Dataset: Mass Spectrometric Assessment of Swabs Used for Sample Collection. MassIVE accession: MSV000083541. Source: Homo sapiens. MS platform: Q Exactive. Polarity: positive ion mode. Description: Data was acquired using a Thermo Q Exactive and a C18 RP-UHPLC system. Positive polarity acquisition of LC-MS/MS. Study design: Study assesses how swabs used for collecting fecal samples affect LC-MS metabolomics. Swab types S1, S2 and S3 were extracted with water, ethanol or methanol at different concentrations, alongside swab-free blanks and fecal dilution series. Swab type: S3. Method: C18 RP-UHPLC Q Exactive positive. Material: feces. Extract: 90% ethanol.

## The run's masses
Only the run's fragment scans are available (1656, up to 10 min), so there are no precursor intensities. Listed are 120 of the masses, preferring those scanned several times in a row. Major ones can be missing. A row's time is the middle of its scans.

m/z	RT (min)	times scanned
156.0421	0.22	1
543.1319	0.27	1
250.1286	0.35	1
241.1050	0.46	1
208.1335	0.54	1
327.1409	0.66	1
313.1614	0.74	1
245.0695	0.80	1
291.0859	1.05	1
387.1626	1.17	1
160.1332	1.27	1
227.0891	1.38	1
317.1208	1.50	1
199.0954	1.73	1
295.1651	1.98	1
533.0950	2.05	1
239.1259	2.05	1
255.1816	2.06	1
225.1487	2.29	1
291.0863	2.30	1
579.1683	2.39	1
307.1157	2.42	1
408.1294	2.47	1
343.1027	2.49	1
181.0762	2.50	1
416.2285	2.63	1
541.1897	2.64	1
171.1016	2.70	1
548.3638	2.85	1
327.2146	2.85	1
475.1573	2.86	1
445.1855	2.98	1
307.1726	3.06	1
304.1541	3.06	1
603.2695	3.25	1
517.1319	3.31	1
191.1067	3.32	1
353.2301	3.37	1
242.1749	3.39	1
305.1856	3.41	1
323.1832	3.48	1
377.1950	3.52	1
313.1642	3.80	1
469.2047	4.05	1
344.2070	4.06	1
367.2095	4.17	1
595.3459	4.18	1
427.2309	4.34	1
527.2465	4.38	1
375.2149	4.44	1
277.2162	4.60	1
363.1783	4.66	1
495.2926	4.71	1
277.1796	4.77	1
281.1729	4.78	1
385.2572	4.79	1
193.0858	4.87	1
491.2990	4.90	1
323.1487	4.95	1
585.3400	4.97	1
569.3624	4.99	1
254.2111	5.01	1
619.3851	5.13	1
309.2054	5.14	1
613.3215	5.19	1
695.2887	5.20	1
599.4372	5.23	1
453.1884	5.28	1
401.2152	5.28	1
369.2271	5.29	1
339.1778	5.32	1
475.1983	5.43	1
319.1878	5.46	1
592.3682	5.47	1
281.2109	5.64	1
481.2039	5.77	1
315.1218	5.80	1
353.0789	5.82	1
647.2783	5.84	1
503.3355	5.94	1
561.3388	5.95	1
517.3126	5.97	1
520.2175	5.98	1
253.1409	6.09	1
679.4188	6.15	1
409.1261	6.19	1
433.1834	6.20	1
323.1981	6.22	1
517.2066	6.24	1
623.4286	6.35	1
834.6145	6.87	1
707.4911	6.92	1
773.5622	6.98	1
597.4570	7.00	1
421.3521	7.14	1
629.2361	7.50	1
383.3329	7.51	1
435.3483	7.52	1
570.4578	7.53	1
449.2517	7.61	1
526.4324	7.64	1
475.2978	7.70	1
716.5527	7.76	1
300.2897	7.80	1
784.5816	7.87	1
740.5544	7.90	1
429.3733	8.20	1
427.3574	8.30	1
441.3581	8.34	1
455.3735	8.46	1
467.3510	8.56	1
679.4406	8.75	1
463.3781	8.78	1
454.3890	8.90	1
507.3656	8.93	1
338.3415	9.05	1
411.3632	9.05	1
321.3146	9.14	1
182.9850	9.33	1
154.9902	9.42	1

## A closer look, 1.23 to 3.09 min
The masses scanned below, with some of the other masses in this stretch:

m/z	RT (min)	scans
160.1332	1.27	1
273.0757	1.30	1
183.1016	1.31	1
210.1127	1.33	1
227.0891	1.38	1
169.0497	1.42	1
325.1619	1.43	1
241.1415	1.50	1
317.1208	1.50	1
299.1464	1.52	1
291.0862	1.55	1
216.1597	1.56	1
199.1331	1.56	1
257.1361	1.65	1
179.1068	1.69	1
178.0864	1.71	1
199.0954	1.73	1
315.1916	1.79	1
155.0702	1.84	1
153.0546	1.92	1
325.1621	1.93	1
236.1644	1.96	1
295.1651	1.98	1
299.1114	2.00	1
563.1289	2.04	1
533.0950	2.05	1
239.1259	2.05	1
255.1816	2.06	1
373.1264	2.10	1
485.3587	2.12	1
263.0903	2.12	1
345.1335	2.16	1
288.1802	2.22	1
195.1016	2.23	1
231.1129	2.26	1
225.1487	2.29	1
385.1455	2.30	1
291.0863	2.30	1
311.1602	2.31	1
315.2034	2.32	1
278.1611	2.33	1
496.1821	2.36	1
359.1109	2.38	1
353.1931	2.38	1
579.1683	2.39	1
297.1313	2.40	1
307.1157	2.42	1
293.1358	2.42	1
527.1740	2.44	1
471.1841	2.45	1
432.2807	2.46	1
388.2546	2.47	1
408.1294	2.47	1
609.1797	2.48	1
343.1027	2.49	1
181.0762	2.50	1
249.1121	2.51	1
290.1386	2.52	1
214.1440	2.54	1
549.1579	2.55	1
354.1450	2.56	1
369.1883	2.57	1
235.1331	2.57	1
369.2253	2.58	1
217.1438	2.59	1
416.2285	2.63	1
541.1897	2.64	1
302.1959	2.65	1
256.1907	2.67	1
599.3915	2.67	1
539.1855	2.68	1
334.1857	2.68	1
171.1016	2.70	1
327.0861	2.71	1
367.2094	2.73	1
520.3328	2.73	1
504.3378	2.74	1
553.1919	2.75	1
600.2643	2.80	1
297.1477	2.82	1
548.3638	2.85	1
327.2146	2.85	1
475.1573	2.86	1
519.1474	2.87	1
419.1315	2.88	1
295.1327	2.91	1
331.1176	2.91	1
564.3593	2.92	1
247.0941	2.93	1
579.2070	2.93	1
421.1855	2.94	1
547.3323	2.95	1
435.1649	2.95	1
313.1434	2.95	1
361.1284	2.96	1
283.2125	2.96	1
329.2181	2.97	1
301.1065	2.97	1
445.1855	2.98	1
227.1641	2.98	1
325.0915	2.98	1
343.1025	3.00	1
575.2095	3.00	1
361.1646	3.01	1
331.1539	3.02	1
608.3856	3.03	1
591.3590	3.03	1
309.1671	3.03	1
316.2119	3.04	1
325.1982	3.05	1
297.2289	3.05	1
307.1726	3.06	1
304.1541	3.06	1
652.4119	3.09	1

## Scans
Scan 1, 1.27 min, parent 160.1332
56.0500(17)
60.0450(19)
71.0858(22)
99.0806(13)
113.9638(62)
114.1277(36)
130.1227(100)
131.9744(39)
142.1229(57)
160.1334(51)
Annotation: Composition C8H18NO2+; not identified further. Estimated probability 1.00.
Fragment ions: 56.0500: C3H6N+ | 60.0450: C2H6NO+ | 71.0858: C5H11+ loss of C3H7NO2 | 99.0806: C6H11O+ loss of C2H7NO | 114.1277: C7H16N+ loss of CH2O2 | 130.1227: C7H16NO+ loss of CH2O | 142.1229: C8H16NO+ loss of H2O | 160.1334: C8H18NO2+ (precursor)

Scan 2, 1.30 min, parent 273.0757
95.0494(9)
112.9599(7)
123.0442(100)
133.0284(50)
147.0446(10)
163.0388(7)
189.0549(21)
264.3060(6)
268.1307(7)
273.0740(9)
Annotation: Ion C15H13O5+, likely [M+H]+ of C15H12O5; structure open. Estimated probability 0.85.
Fragment ions: 95.0494: C6H7O+ | 123.0442: C7H7O2+ | 133.0284: C8H5O2+ | 147.0446: C9H7O2+ | 163.0388: C9H7O3+ | 189.0549: C11H9O3+ loss of C4H4O2 | 273.0740: C15H13O5+ (precursor)

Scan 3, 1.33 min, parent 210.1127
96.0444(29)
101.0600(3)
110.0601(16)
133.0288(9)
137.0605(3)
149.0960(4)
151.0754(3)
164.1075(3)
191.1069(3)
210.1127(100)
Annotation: Composition C11H16NO3+; not identified further. Estimated probability 0.98.
Fragment ions: 96.0444: C5H6NO+ | 101.0600: C5H9O2+ | 110.0601: C6H8NO+ | 133.0288: C8H5O2+ | 137.0605: C8H9O2+ loss of C3H7NO | 149.0960: C10H13O+ loss of CH3NO2 | 151.0754: C9H11O2+ loss of C2H5NO | 164.1075: C10H14NO+ loss of CH2O2 | 210.1127: C11H16NO3+ (precursor)

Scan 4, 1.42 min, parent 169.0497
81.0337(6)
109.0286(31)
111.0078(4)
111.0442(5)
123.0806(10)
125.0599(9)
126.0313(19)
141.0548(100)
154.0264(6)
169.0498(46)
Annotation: Ion C8H9O4+, likely [M+H]+ of C8H8O4; structure open. Estimated probability 0.83.
Fragment ions: 81.0337: C5H5O+ loss of C3H4O3 | 109.0286: C6H5O2+ loss of C2H4O2 | 111.0078: C5H3O3+ loss of C3H6O | 111.0442: C6H7O2+ loss of C2H2O2 | 125.0599: C7H9O2+ loss of CO2 | 126.0313: C6H6O3+• | 141.0548: C7H9O3+ loss of CO | 169.0498: C8H9O4+ (precursor)

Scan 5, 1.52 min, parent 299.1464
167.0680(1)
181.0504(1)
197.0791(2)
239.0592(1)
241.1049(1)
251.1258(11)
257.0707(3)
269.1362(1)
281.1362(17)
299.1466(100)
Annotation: Ion C13H24NaO6+, likely [M+Na]+ of C13H24O6; structure open. Estimated probability 0.92.
Fragment ions: 167.0680: C7H12NaO3+ | 197.0791: C8H14NaO4+ | 241.1049: C10H18NaO5+ loss of C3H6O | 251.1258: C12H20NaO4+ loss of CH4O2 | 269.1362: C12H22NaO5+ loss of CH2O | 281.1362: C13H22NaO5+ loss of H2O | 299.1466: C13H24NaO6+ (precursor)

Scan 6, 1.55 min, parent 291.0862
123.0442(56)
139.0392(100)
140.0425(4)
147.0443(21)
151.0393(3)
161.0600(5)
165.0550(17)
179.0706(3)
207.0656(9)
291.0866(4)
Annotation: C15H14O6, seen as [M+H]+. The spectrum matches epicatechin, Oc1cc(O)c2c(c1)OC(c1ccc(O)c(O)c1)C(O)C2 (MSI level 2). Ambiguous: 3`,4,4`,5,7-Pentahydroxyflavan (Oc1cc(O)c2c(c1)OC(c1ccc(O)c(O)c1)CC2O) fits too. (Flavonoids).
Fragment ions: 123.0442: C7H7O2+ | 139.0392: C7H7O3+ | 147.0443: C9H7O2+ | 151.0393: C8H7O3+ | 161.0600: C10H9O2+ | 165.0550: C9H9O3+ | 179.0706: C10H11O3+ | 207.0656: C11H11O4+ loss of C4H4O2 | 291.0866: C15H15O6+ (precursor)

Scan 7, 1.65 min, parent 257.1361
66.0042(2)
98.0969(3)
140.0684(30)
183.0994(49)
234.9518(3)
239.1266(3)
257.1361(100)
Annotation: Ion C11H22NaO5+, likely [M+Na]+ of C11H22O5; structure open. Estimated probability 0.92.
Fragment ions: 183.0994: C8H16NaO3+ loss of C3H6O2 | 239.1266: C11H20NaO4+ loss of H2O | 257.1361: C11H22NaO5+ (precursor)

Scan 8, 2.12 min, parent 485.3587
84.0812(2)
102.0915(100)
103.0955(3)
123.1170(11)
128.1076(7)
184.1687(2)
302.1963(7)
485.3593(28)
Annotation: Ion C26H49N2O6+, likely [M+H]+ of C26H48N2O6; structure open. Estimated probability 0.98. Class: Piperidines.
Structure candidates for C26H48N2O6 [M+H]+, most likely first: CC1(C)CC(OC(=O)CCC(=O)OC2CC(C)(C)N(CCO)C(C)(C)C2)CC(C)(C)N1CCO 56% | CCON1C(C)(C)CC(OC(=O)CCC(=O)OC2CC(C)(C)N(OCC)C(C)(C)C2)CC1(C)C 4% | something else 40%
Fragment ions: 102.0915: C5H12NO+ | 123.1170: C9H15+ | 128.1076: C7H14NO+ | 302.1963: C15H28NO5+ | 485.3593: C26H49N2O6+ (precursor)

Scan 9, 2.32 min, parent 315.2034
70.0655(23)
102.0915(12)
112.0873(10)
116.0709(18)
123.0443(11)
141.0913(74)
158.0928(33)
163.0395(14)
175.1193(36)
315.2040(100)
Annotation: Ion C14H27N4O4+, likely [M+H]+ of C14H26N4O4; structure open. Estimated probability 0.95.
Structure candidates for C14H26N4O4 [M+H]+, most likely first: CCCCC(=O)CCC(=O)NC(CCCNC(=N)N)C(=O)O (in silico) 17% | something else 83%
Fragment ions: 70.0655: C4H8N+ | 102.0915: C5H12NO+ | 112.0873: C5H10N3+ | 116.0709: C5H10NO2+ | 123.0443: C7H7O2+ | 141.0913: C8H13O2+ | 158.0928: C6H12N3O2+ | 163.0395: C9H7O3+ | 175.1193: C6H15N4O2+ | 315.2040: C14H27N4O4+ (precursor)

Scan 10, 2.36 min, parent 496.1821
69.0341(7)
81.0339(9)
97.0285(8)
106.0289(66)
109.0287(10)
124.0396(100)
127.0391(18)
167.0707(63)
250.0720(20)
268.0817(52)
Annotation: Ion C23H30NO11+, likely [M+H]+ of C23H29NO11; structure open. Estimated probability 0.97.
Structure candidates for C23H29NO11 [M+H]+, most likely first: COc1cc(CC(O)CO)cc(OC)c1OC1OC(COC(=O)c2cccnc2)C(O)C(O)C1O (in silico) 13% | something else 87%
Fragment ions: 69.0341: C4H5O+ | 81.0339: C5H5O+ | 97.0285: C5H5O2+ | 106.0289: C6H4NO+ | 109.0287: C6H5O2+ | 124.0396: C6H6NO2+ | 127.0391: C6H7O3+ | 167.0707: C9H11O3+ | 250.0720: C12H12NO5+ | 268.0817: C12H14NO6+

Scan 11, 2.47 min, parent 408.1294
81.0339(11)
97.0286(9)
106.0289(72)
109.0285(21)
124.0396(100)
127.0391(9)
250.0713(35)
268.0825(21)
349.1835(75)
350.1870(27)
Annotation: Ion C19H22NO9+, likely [M+H]+ of C19H21NO9; structure open. Estimated probability 0.97.
Structure candidates for C19H21NO9 [M+H]+, most likely first: COc1cc(O)ccc1OC1OC(COC(=O)c2cccnc2)C(O)C(O)C1O (in silico) 9% | COc1cc(OC2OC(COC(=O)c3cccnc3)C(O)C(O)C2O)ccc1O (in silico) 3% | something else 88%
Fragment ions: 81.0339: C5H5O+ | 97.0286: C5H5O2+ | 106.0289: C6H4NO+ | 109.0285: C6H5O2+ | 124.0396: C6H6NO2+ | 127.0391: C6H7O3+ | 250.0713: C12H12NO5+ | 268.0825: C12H14NO6+

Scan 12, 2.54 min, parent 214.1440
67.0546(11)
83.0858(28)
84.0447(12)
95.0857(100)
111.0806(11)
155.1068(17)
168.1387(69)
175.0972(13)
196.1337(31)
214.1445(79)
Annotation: Composition C11H20NO3+; not identified further. Estimated probability 1.00.
Fragment ions: 67.0546: C5H7+ | 83.0858: C6H11+ | 84.0447: C4H6NO+ | 95.0857: C7H11+ | 111.0806: C7H11O+ | 155.1068: C9H15O2+ loss of C2H5NO | 168.1387: C10H18NO+ loss of CH2O2 | 196.1337: C11H18NO2+ loss of H2O | 214.1445: C11H20NO3+ (precursor)

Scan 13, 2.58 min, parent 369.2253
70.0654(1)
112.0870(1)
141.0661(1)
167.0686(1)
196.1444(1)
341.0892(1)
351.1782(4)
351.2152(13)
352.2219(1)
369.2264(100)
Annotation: Ion C18H34NaO6+, likely [M+Na]+ of C18H34O6; structure open. Estimated probability 0.97.
Structure candidates for C18H34O6 [M+Na]+, most likely first: Phloionic acid, O=C(O)CCCCCCCC(O)C(O)CCCCCCCC(=O)O 14% | 13-(2,3-dihydroxycyclopentyl)-6,7-dihydroxytridecanoic acid, O=C(O)CCCCC(O)C(O)CCCCCCC1CCC(O)C1O 3% | something else 83%
Fragment ions: 167.0686: C7H12NaO3+ | 351.2152: C18H32NaO5+ loss of H2O | 369.2264: C18H34NaO6+ (precursor)

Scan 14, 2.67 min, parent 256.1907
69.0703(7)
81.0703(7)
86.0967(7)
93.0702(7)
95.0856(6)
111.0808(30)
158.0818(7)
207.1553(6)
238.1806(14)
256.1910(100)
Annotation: Composition C14H26NO3+; not identified further. Estimated probability 0.98.
Fragment ions: 69.0703: C5H9+ | 81.0703: C6H9+ | 93.0702: C7H9+ | 95.0856: C7H11+ | 111.0808: C7H11O+ | 158.0818: C7H12NO3+ loss of C7H14 | 238.1806: C14H24NO2+ loss of H2O | 256.1910: C14H26NO3+ (precursor)

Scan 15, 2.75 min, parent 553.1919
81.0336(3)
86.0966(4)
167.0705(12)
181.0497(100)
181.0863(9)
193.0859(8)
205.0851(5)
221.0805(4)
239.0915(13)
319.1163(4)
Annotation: Composition C26H33O13+; not identified further. Estimated probability 0.99.
Fragment ions: 167.0705: C9H11O3+ | 181.0497: C9H9O4+ | 181.0863: C10H13O3+ | 193.0859: C11H13O3+ | 239.0915: C12H15O5+

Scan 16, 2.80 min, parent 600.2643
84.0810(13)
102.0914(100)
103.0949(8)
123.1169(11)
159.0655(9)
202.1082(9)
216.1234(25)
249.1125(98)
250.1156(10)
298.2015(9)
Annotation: Composition C28H42NO13+; not identified further. Estimated probability 1.00. Class: Lignan glycosides.
Fragment ions: 123.1169: C9H15+ | 159.0655: C7H11O4+ | 202.1082: C9H16NO4+ | 216.1234: C10H18NO4+ | 249.1125: C14H17O4+ | 298.2015: C16H28NO4+

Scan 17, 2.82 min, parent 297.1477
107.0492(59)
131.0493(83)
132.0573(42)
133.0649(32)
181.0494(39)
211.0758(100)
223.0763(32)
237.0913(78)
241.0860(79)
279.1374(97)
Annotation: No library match. Formula candidates: C14H22ClN4O+, score 0.12. Neutral losses: H2O to 279.1374, C4H8 to 241.0860. By mass alone: 107.0492 C7H7O+.

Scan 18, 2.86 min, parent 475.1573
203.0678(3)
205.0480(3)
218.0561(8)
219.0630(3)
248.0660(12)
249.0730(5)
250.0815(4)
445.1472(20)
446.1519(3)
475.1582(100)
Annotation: Ion C22H28NaO10+, likely [M+Na]+ of C22H28O10; structure open. Estimated probability 0.96.
Structure candidates for C22H28O10 [M+Na]+, most likely first: COc1cc(C(O)C(CO)Oc2c(OC)cc(C(=O)CCO)cc2OC)cc(OC)c1O (in silico) 11% | COc1cc(C(O)C(CO)Oc2c(OC)cc(C3OC3CO)cc2OC)cc(OC)c1O (in silico) 3% | something else 86%
Fragment ions: 203.0678: C10H12NaO3+ | 205.0480: C9H10NaO4+ | 218.0561: C10H11NaO4+• | 219.0630: C10H12NaO4+ | 248.0660: C11H13NaO5+• | 249.0730: C11H14NaO5+ | 250.0815: C11H15NaO5+• | 445.1472: C21H26NaO9+ loss of CH2O | 475.1582: C22H28NaO10+ (precursor)

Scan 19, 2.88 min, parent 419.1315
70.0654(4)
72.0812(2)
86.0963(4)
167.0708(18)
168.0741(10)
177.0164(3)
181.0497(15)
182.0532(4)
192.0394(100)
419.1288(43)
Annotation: Ion C19H24NaO9+, likely [M+Na]+ of C19H24O9; structure open. Estimated probability 0.96.
Structure candidates for C19H24O9 [M+Na]+, most likely first: COc1cc(C(O)C(CO)Oc2c(OC)cc(O)cc2OC)cc(OC)c1O (in silico) 21% | something else 79%
Fragment ions: 167.0708: C9H11O3+ | 181.0497: C9H9O4+ | 192.0394: C8H9NaO4+• | 419.1288: C19H24NaO9+ (precursor)

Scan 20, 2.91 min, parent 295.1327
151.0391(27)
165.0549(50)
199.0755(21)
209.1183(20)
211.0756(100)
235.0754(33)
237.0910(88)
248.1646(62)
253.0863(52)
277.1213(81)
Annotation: Composition C19H19O3+; not identified further. This ion alone may not settle the call. Estimated probability 0.94.
Fragment ions: 151.0391: C8H7O3+ | 165.0549: C9H9O3+ | 199.0755: C13H11O2+ loss of C6H8O | 211.0756: C14H11O2+ loss of C5H8O | 235.0754: C16H11O2+ loss of C3H8O | 237.0910: C16H13O2+ loss of C3H6O | 253.0863: C16H13O3+ loss of C3H6 | 277.1213: C19H17O2+ loss of H2O

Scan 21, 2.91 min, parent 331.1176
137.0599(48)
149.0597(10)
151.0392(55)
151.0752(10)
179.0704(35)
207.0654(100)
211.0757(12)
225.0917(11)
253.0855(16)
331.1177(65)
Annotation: Ion C18H19O6+, likely [M+H]+ of C18H18O6; structure open. Estimated probability 0.75.
Fragment ions: 137.0599: C8H9O2+ | 149.0597: C9H9O2+ | 151.0392: C8H7O3+ | 151.0752: C9H11O2+ | 179.0704: C10H11O3+ | 207.0654: C11H11O4+ | 211.0757: C14H11O2+ | 225.0917: C15H13O2+ | 253.0855: C16H13O3+ loss of C2H6O3 | 331.1177: C18H19O6+ (precursor)

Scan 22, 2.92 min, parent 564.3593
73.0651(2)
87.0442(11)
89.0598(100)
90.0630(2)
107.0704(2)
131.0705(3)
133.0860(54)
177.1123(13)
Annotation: dodecaethylene glycol, C24H50O13, [M+NH4]+, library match (level 2). SMILES OCCOCCOCCOCCOCCOCCOCCOCCOCCOCCOCCOCCO. Compound class: Organic oxygen compounds > Organooxygen compounds.
Fragment ions: 73.0651: C4H9O+ | 87.0442: C4H7O2+ | 89.0598: C4H9O2+ (piece *CCOCCO) | 131.0705: C6H11O3+ | 133.0860: C6H13O3+ (piece *CCOCCOCCO) | 177.1123: C8H17O4+ (piece *CCOCCOCCOCCO)

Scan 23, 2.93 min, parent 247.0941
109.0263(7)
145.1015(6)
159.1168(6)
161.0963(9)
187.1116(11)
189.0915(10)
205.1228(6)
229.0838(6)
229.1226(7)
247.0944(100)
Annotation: Ion C12H16NaO4+, likely [M+Na]+ of C12H16O4; structure open. This ion alone may not settle the call. Estimated probability 0.76.
Fragment ions: 109.0263: C4H6NaO2+ | 145.1015: C11H13+ | 161.0963: C11H13O+ loss of CH3NaO3 | 189.0915: C12H13O2+ | 229.0838: C12H14NaO3+ loss of H2O | 247.0944: C12H16NaO4+ (precursor)

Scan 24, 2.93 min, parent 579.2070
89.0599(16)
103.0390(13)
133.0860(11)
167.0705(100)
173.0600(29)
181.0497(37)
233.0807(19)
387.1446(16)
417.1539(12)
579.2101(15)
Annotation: Composition C28H35O13+; not identified further. Estimated probability 1.00. Class: Lignan glycosides.
Structure candidates for C28H36O14 [M+H-H2O]+, most likely first: COc1cc(C2OCC3(OC4OC(CO)C(O)C(O)C4O)C(c4cc(OC)c(O)c(OC)c4)OCC23)cc(OC)c1O 15% | something else 85%
Fragment ions: 89.0599: C4H9O2+ | 103.0390: C4H7O3+ | 133.0860: C6H13O3+ | 167.0705: C9H11O3+ | 173.0600: C11H9O2+ | 181.0497: C9H9O4+ | 233.0807: C13H13O4+ | 387.1446: C21H23O7+ | 417.1539: C22H25O8+ | 579.2101: C28H35O13+ (precursor)

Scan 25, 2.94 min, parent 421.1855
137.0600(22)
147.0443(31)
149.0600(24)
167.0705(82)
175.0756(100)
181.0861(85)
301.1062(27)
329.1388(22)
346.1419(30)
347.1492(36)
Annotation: Ion C22H29O8+, likely [M+H]+ of C22H28O8; structure open. Estimated probability 0.84.
Fragment ions: 137.0600: C8H9O2+ | 147.0443: C9H7O2+ | 149.0600: C9H9O2+ | 167.0705: C9H11O3+ | 175.0756: C11H11O2+ | 181.0861: C10H13O3+ | 301.1062: C17H17O5+ | 329.1388: C19H21O5+ loss of C3H8O3 | 346.1419: C19H22O6+• | 347.1492: C19H23O6+ loss of C3H6O2

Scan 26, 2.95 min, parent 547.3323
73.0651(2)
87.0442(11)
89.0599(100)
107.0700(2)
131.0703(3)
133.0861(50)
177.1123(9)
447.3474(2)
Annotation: Elutes with scan 22, and together they fit one molecule, C24H50O13, as [M+NH4]+ there and [M+H]+ here. [M+H]+ of C24H50O13; probably dodecaethylene glycol, OCCOCCOCCOCCOCCOCCOCCOCCOCCOCCOCCOCCO or a near isomer. Estimated probability 0.82. Class: Organooxygen compounds.
Structure candidates for C24H50O13 [M+H]+, most likely first: dodecaethylene glycol, OCCOCCOCCOCCOCCOCCOCCOCCOCCOCCOCCOCCO 42% | something else 58%
Fragment ions: 87.0442: C4H7O2+ | 89.0599: C4H9O2+ | 133.0861: C6H13O3+ | 177.1123: C8H17O4+

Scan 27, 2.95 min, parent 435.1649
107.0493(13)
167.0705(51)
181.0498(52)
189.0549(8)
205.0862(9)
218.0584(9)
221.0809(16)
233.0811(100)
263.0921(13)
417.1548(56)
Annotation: Ion C22H27O9+, likely [M+H]+ of C22H26O9; structure open. Estimated probability 1.00. Class: Furanoid lignans.
Structure candidates for C22H26O9 [M+H]+, most likely first: Ciwujiatone, COc1cc(C(=O)C2COC(c3cc(OC)c(O)c(OC)c3)C2CO)cc(OC)c1O 45% | COc1cc(C2OCC3C2COC3(O)c2cc(OC)c(O)c(OC)c2)cc(OC)c1O (in silico) 3% | something else 52%
Fragment ions: 107.0493: C7H7O+ | 167.0705: C9H11O3+ | 181.0498: C9H9O4+ | 189.0549: C11H9O3+ | 205.0862: C12H13O3+ | 221.0809: C12H13O4+ | 233.0811: C13H13O4+ | 263.0921: C14H15O5+ | 417.1548: C22H25O8+ loss of H2O

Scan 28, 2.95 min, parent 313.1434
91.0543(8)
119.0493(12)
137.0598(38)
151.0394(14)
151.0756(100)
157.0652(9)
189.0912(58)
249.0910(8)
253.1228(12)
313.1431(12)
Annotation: Level 3: related to the [M+H-H2O]+ ion of 1-(4-hydroxy-3-methoxyphenyl)-6-methoxy-2,3-dimethyl-3,4-dihydro-1H-naphthalene-2,7-diol, COc1cc(C2c3cc(O)c(OC)cc3CC(C)C2(C)O)ccc1O, with -CH2 (-14.0157 Da). Ion formula C19H21O4+. The link is tentative.
Fragment ions: 91.0543: C7H7+ | 119.0493: C8H7O+ | 137.0598: C8H9O2+ | 151.0756: C9H11O2+ | 157.0652: C11H9O+ | 189.0912: C12H13O2+ | 313.1431: C19H21O4+ (precursor)

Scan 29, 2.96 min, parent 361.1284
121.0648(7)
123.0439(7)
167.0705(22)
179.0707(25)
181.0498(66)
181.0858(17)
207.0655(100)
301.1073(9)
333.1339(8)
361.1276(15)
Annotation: Composition C19H21O7+; not identified further. Estimated probability 1.00.
Fragment ions: 121.0648: C8H9O+ | 123.0439: C7H7O2+ | 167.0705: C9H11O3+ | 179.0707: C10H11O3+ | 181.0498: C9H9O4+ | 181.0858: C10H13O3+ | 207.0655: C11H11O4+ | 301.1073: C17H17O5+ loss of C2H4O2 | 333.1339: C18H21O6+ loss of CO | 361.1276: C19H21O7+ (precursor)

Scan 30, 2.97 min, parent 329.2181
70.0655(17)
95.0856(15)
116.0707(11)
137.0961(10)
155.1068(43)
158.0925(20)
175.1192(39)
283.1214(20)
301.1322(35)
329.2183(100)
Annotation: Ion C15H29N4O4+, likely [M+H]+ of C15H28N4O4; structure open. Estimated probability 0.99. Class: Carboxylic acids and derivatives.
Fragment ions: 70.0655: C4H8N+ | 95.0856: C7H11+ | 116.0707: C5H10NO2+ | 137.0961: C9H13O+ | 155.1068: C9H15O2+ | 158.0925: C6H12N3O2+ | 175.1192: C6H15N4O2+ | 329.2183: C15H29N4O4+ (precursor)

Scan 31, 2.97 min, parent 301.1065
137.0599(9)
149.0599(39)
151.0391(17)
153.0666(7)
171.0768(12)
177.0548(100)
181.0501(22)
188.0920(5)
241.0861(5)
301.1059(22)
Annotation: Composition C17H17O5+; not identified further. Estimated probability 1.00.
Fragment ions: 137.0599: C8H9O2+ | 149.0599: C9H9O2+ | 151.0391: C8H7O3+ | 177.0548: C10H9O3+ | 181.0501: C9H9O4+ | 241.0861: C15H13O3+ loss of C2H4O2 | 301.1059: C17H17O5+ (precursor)

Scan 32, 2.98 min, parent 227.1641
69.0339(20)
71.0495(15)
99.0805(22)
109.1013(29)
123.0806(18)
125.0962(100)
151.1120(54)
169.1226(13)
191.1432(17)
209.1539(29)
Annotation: Composition C13H23O3+; not identified further. Estimated probability 1.00.
Fragment ions: 69.0339: C4H5O+ | 71.0495: C4H7O+ | 99.0805: C6H11O+ | 109.1013: C8H13+ | 123.0806: C8H11O+ | 125.0962: C8H13O+ | 151.1120: C10H15O+ loss of C3H8O2 | 169.1226: C10H17O2+ loss of C3H6O | 191.1432: C13H19O+ loss of 2 H2O | 209.1539: C13H21O2+ loss of H2O

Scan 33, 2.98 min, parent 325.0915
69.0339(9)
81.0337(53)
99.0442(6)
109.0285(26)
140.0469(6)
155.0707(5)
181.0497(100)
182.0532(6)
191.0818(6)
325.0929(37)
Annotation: Composition C15H17O8+; not identified further. Estimated probability 0.98.
Structure candidates for C15H20O10 [M+H-2H2O]+, most likely first: COc1cc(C(=O)OCC2OC(O)C(O)C(O)C2O)cc(OC)c1O 28% | something else 72%
Fragment ions: 69.0339: C4H5O+ | 81.0337: C5H5O+ | 99.0442: C5H7O2+ | 109.0285: C6H5O2+ | 155.0707: C8H11O3+ | 181.0497: C9H9O4+ | 325.0929: C15H17O8+ (precursor)

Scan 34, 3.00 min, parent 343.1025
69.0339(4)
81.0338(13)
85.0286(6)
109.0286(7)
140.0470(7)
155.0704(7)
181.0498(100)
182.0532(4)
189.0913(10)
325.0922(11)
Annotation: [M+H-H2O]+ of C15H20O10; a weak lead is COc1cc(C(=O)OCC2OC(O)C(O)C(O)C2O)cc(OC)c1O or something close to it. Estimated probability 0.52. Class: Tannins.
Structure candidates for C15H20O10 [M+H-H2O]+, most likely first: COc1cc(C(=O)OCC2OC(O)C(O)C(O)C2O)cc(OC)c1O 41% | Benzoic acid + 1O, 2MeO, O-Hex, COc1cc(C(=O)OC2OC(CO)C(O)C(O)C2O)cc(OC)c1O 5% | something else 54%
Fragment ions: 81.0338: C5H5O+ | 85.0286: C4H5O2+ | 109.0286: C6H5O2+ | 155.0704: C8H11O3+ | 181.0498: C9H9O4+ | 189.0913: C12H13O2+ | 325.0922: C15H17O8+ loss of H2O

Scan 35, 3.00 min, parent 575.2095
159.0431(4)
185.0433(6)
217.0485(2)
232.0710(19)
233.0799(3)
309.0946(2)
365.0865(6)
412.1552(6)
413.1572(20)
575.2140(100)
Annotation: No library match. Formula: undetermined. Neutral losses: C6H10O5 to 413.1572.

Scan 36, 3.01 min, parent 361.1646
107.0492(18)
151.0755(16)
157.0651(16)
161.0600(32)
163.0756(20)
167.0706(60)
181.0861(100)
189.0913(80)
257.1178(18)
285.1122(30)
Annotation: Composition C20H25O6+; not identified further. Estimated probability 1.00.
Fragment ions: 107.0492: C7H7O+ | 151.0755: C9H11O2+ | 157.0651: C11H9O+ | 161.0600: C10H9O2+ | 163.0756: C10H11O2+ | 167.0706: C9H11O3+ | 181.0861: C10H13O3+ | 189.0913: C12H13O2+ | 257.1178: C16H17O3+ | 285.1122: C17H17O4+ loss of C3H8O2

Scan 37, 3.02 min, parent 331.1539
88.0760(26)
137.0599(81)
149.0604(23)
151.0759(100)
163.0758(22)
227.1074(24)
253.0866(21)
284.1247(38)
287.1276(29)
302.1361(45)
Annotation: Ion C19H23O5+, likely [M+H]+ of C19H22O5; structure open. Estimated probability 0.95.
Fragment ions: 137.0599: C8H9O2+ | 149.0604: C9H9O2+ | 151.0759: C9H11O2+ | 163.0758: C10H11O2+ | 227.1074: C15H15O2+ | 253.0866: C16H13O3+ | 287.1276: C17H19O4+ loss of C2H4O

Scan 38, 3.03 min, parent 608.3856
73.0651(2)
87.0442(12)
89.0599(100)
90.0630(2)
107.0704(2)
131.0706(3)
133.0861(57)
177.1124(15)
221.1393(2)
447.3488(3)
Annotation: Formula C26H54O14, ion [M+NH4]+. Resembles HO-PEG13-OH (OCCOCCOCCOCCOCCOCCOCCOCCOCCOCCOCCOCCOCCO) but not peak for peak; possibly an isomer.
Fragment ions: 73.0651: C4H9O+ | 87.0442: C4H7O2+ | 89.0599: C4H9O2+ | 133.0861: C6H13O3+ | 177.1124: C8H17O4+ | 221.1393: C10H21O5+

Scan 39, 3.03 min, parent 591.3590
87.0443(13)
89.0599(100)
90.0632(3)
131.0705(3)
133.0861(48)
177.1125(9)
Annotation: Comes out with scan 38, and together they fit one molecule, C26H54O14, as [M+NH4]+ there and [M+H]+ here. Neutral formula C26H54O14 ([M+H]+); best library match HO-PEG13-OH, SMILES OCCOCCOCCOCCOCCOCCOCCOCCOCCOCCOCCOCCOCCO.
Fragment ions: 87.0443: C4H7O2+ | 89.0599: C4H9O2+ (piece *CCOCCO) | 131.0705: C6H11O3+ | 133.0861: C6H13O3+ (piece *CCOCCOCCO) | 177.1125: C8H17O4+ (piece *CCOCCOCCOCCO)

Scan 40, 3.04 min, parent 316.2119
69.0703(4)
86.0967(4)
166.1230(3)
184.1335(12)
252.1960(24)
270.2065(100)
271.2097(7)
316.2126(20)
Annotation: Ion C16H30NO5+, likely [M+H]+ of C16H29NO5; structure open. Estimated probability 0.92. Class: Carboxylic acids and derivatives.
Fragment ions: 184.1335: C10H18NO2+ | 252.1960: C15H26NO2+ loss of CH2O2 + H2O | 270.2065: C15H28NO3+ loss of CH2O2 | 316.2126: C16H30NO5+ (precursor)

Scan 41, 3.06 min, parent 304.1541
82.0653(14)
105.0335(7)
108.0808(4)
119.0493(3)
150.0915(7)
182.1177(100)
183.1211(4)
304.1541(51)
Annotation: Cocaine, C17H21NO4, [M+H]+, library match (level 2). SMILES COC(=O)C1C(OC(=O)c2ccccc2)CC2CCC1N2C.
Fragment ions: 82.0653: C5H8N+ | 105.0335: C7H5O+ benzoyl | 108.0808: C7H10N+ | 119.0493: C8H7O+ | 150.0915: C9H12NO+ | 182.1177: C10H16NO2+ (piece *C1CC2CCC(C1C(=O)OC)N2C) | 304.1541: C17H22NO4+ (precursor)

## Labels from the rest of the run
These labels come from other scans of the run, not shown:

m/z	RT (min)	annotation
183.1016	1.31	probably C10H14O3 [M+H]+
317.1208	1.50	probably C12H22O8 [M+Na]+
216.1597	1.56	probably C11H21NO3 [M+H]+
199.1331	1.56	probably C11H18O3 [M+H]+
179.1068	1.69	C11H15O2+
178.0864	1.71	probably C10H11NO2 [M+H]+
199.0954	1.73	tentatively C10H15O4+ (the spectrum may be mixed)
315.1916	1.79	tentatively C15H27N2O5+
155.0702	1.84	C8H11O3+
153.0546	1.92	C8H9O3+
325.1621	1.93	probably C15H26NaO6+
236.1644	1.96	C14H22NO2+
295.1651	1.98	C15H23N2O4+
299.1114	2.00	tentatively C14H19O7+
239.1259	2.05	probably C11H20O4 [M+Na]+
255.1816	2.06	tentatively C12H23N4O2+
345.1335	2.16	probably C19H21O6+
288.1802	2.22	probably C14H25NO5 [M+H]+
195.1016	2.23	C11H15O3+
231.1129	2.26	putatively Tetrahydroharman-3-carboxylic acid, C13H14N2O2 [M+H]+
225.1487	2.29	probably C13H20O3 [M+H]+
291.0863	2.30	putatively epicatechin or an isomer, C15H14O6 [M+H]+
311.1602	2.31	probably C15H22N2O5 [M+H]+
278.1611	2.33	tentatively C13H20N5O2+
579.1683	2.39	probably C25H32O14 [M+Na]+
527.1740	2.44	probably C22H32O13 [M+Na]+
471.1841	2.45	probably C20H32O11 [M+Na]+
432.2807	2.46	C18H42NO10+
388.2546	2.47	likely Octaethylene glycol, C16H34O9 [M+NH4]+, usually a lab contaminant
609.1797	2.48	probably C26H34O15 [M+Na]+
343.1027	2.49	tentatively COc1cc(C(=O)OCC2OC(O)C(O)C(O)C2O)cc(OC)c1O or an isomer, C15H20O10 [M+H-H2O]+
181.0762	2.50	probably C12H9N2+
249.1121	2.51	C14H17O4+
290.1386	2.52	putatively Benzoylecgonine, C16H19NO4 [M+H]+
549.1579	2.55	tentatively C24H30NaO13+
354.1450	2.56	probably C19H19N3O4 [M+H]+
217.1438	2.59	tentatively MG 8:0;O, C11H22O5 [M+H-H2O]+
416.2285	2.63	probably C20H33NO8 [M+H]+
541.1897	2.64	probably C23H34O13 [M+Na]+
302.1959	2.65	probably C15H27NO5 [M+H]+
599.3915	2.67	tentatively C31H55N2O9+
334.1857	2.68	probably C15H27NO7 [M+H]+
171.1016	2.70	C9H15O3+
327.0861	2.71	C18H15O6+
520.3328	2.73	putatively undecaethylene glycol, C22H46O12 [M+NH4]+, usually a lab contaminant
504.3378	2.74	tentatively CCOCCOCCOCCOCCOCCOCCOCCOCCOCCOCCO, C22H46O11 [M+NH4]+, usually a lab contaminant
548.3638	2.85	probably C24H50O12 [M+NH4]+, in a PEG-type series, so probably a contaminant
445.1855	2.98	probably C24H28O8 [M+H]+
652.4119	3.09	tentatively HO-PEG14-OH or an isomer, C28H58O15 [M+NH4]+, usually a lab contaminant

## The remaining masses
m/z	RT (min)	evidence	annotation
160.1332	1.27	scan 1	C8H18NO2+
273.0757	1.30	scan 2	probably C15H12O5 [M+H]+
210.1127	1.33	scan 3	C11H16NO3+
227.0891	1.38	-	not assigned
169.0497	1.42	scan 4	probably C8H8O4 [M+H]+
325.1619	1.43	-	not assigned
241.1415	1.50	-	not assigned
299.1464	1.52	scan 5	probably C13H24O6 [M+Na]+
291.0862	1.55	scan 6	putatively epicatechin or an isomer, C15H14O6 [M+H]+
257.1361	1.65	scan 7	probably C11H22O5 [M+Na]+
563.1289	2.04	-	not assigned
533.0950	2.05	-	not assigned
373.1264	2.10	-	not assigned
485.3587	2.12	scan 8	probably C26H48N2O6 [M+H]+
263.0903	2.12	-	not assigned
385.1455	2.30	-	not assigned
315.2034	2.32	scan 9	probably C14H26N4O4 [M+H]+
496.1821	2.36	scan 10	probably C23H29NO11 [M+H]+
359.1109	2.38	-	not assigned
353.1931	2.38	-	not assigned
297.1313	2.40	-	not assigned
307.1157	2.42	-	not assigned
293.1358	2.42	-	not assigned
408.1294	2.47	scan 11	probably C19H21NO9 [M+H]+
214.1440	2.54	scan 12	C11H20NO3+
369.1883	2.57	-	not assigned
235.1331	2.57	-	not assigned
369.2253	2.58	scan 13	probably C18H34O6 [M+Na]+
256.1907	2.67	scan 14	C14H26NO3+
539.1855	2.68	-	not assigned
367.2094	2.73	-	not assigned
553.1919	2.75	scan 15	C26H33O13+
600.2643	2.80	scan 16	C28H42NO13+
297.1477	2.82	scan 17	not assigned
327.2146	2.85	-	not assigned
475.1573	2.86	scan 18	probably C22H28O10 [M+Na]+
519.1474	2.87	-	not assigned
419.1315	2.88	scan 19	probably C19H24O9 [M+Na]+
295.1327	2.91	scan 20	probably C19H19O3+
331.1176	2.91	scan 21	probably C18H18O6 [M+H]+
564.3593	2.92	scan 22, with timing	probably [M+NH4]+ of the molecule that gives 547.3323 (likely dodecaethylene glycol or an isomer), usually a lab contaminant
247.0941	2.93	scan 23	probably C12H16O4 [M+Na]+
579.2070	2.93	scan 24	C28H35O13+
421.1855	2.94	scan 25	probably C22H28O8 [M+H]+
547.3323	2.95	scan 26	likely dodecaethylene glycol or an isomer, C24H50O13 [M+H]+, usually a lab contaminant
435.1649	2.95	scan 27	probably C22H26O9 [M+H]+
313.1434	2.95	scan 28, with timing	probably [M+H-H2O]+ of the molecule that gives 331.1539 (C19H22O5)
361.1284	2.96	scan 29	C19H21O7+
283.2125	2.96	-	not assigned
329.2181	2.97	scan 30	probably C15H28N4O4 [M+H]+
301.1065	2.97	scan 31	C17H17O5+
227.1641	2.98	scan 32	C13H23O3+
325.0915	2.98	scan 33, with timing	probably [M+H-2H2O]+ of the molecule that gives 343.1025 (tentatively COc1cc(C(=O)OCC2OC(O)C(O)C(O)C2O)cc(OC)c1O or an isomer)
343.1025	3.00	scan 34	tentatively COc1cc(C(=O)OCC2OC(O)C(O)C(O)C2O)cc(OC)c1O or an isomer, C15H20O10 [M+H-H2O]+
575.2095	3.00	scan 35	not assigned
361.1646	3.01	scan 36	C20H25O6+
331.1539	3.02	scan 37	probably C19H22O5 [M+H]+
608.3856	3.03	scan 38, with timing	probably [M+NH4]+ of the molecule that gives 591.3590 (putatively HO-PEG13-OH), usually a lab contaminant
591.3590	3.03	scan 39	putatively HO-PEG13-OH, C26H54O14 [M+H]+, usually a lab contaminant
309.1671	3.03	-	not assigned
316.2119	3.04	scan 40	probably C16H29NO5 [M+H]+
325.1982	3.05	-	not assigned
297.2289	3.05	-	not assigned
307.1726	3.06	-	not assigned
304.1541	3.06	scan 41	putatively Cocaine, C17H21NO4 [M+H]+

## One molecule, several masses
- At 2.95 min, 2 masses probably come from one molecule, likely dodecaethylene glycol or an isomer (C24H50O13), usually a lab contaminant: 547.3323 [M+H]+ and 564.3593 [M+NH4]+.
- At 3.00 min, 2 masses probably come from one molecule, tentatively COc1cc(C(=O)OCC2OC(O)C(O)C(O)C2O)cc(OC)c1O or an isomer (C15H20O10): 343.1025 [M+H-H2O]+ and 325.0915 [M+H-2H2O]+.
- At 3.02 min, 2 masses probably come from one molecule, C19H22O5: 331.1539 [M+H]+ and 313.1434 [M+H-H2O]+.
- At 3.03 min, 2 masses probably come from one molecule, putatively HO-PEG13-OH (C26H54O14), usually a lab contaminant: 591.3590 [M+H]+ and 608.3856 [M+NH4]+.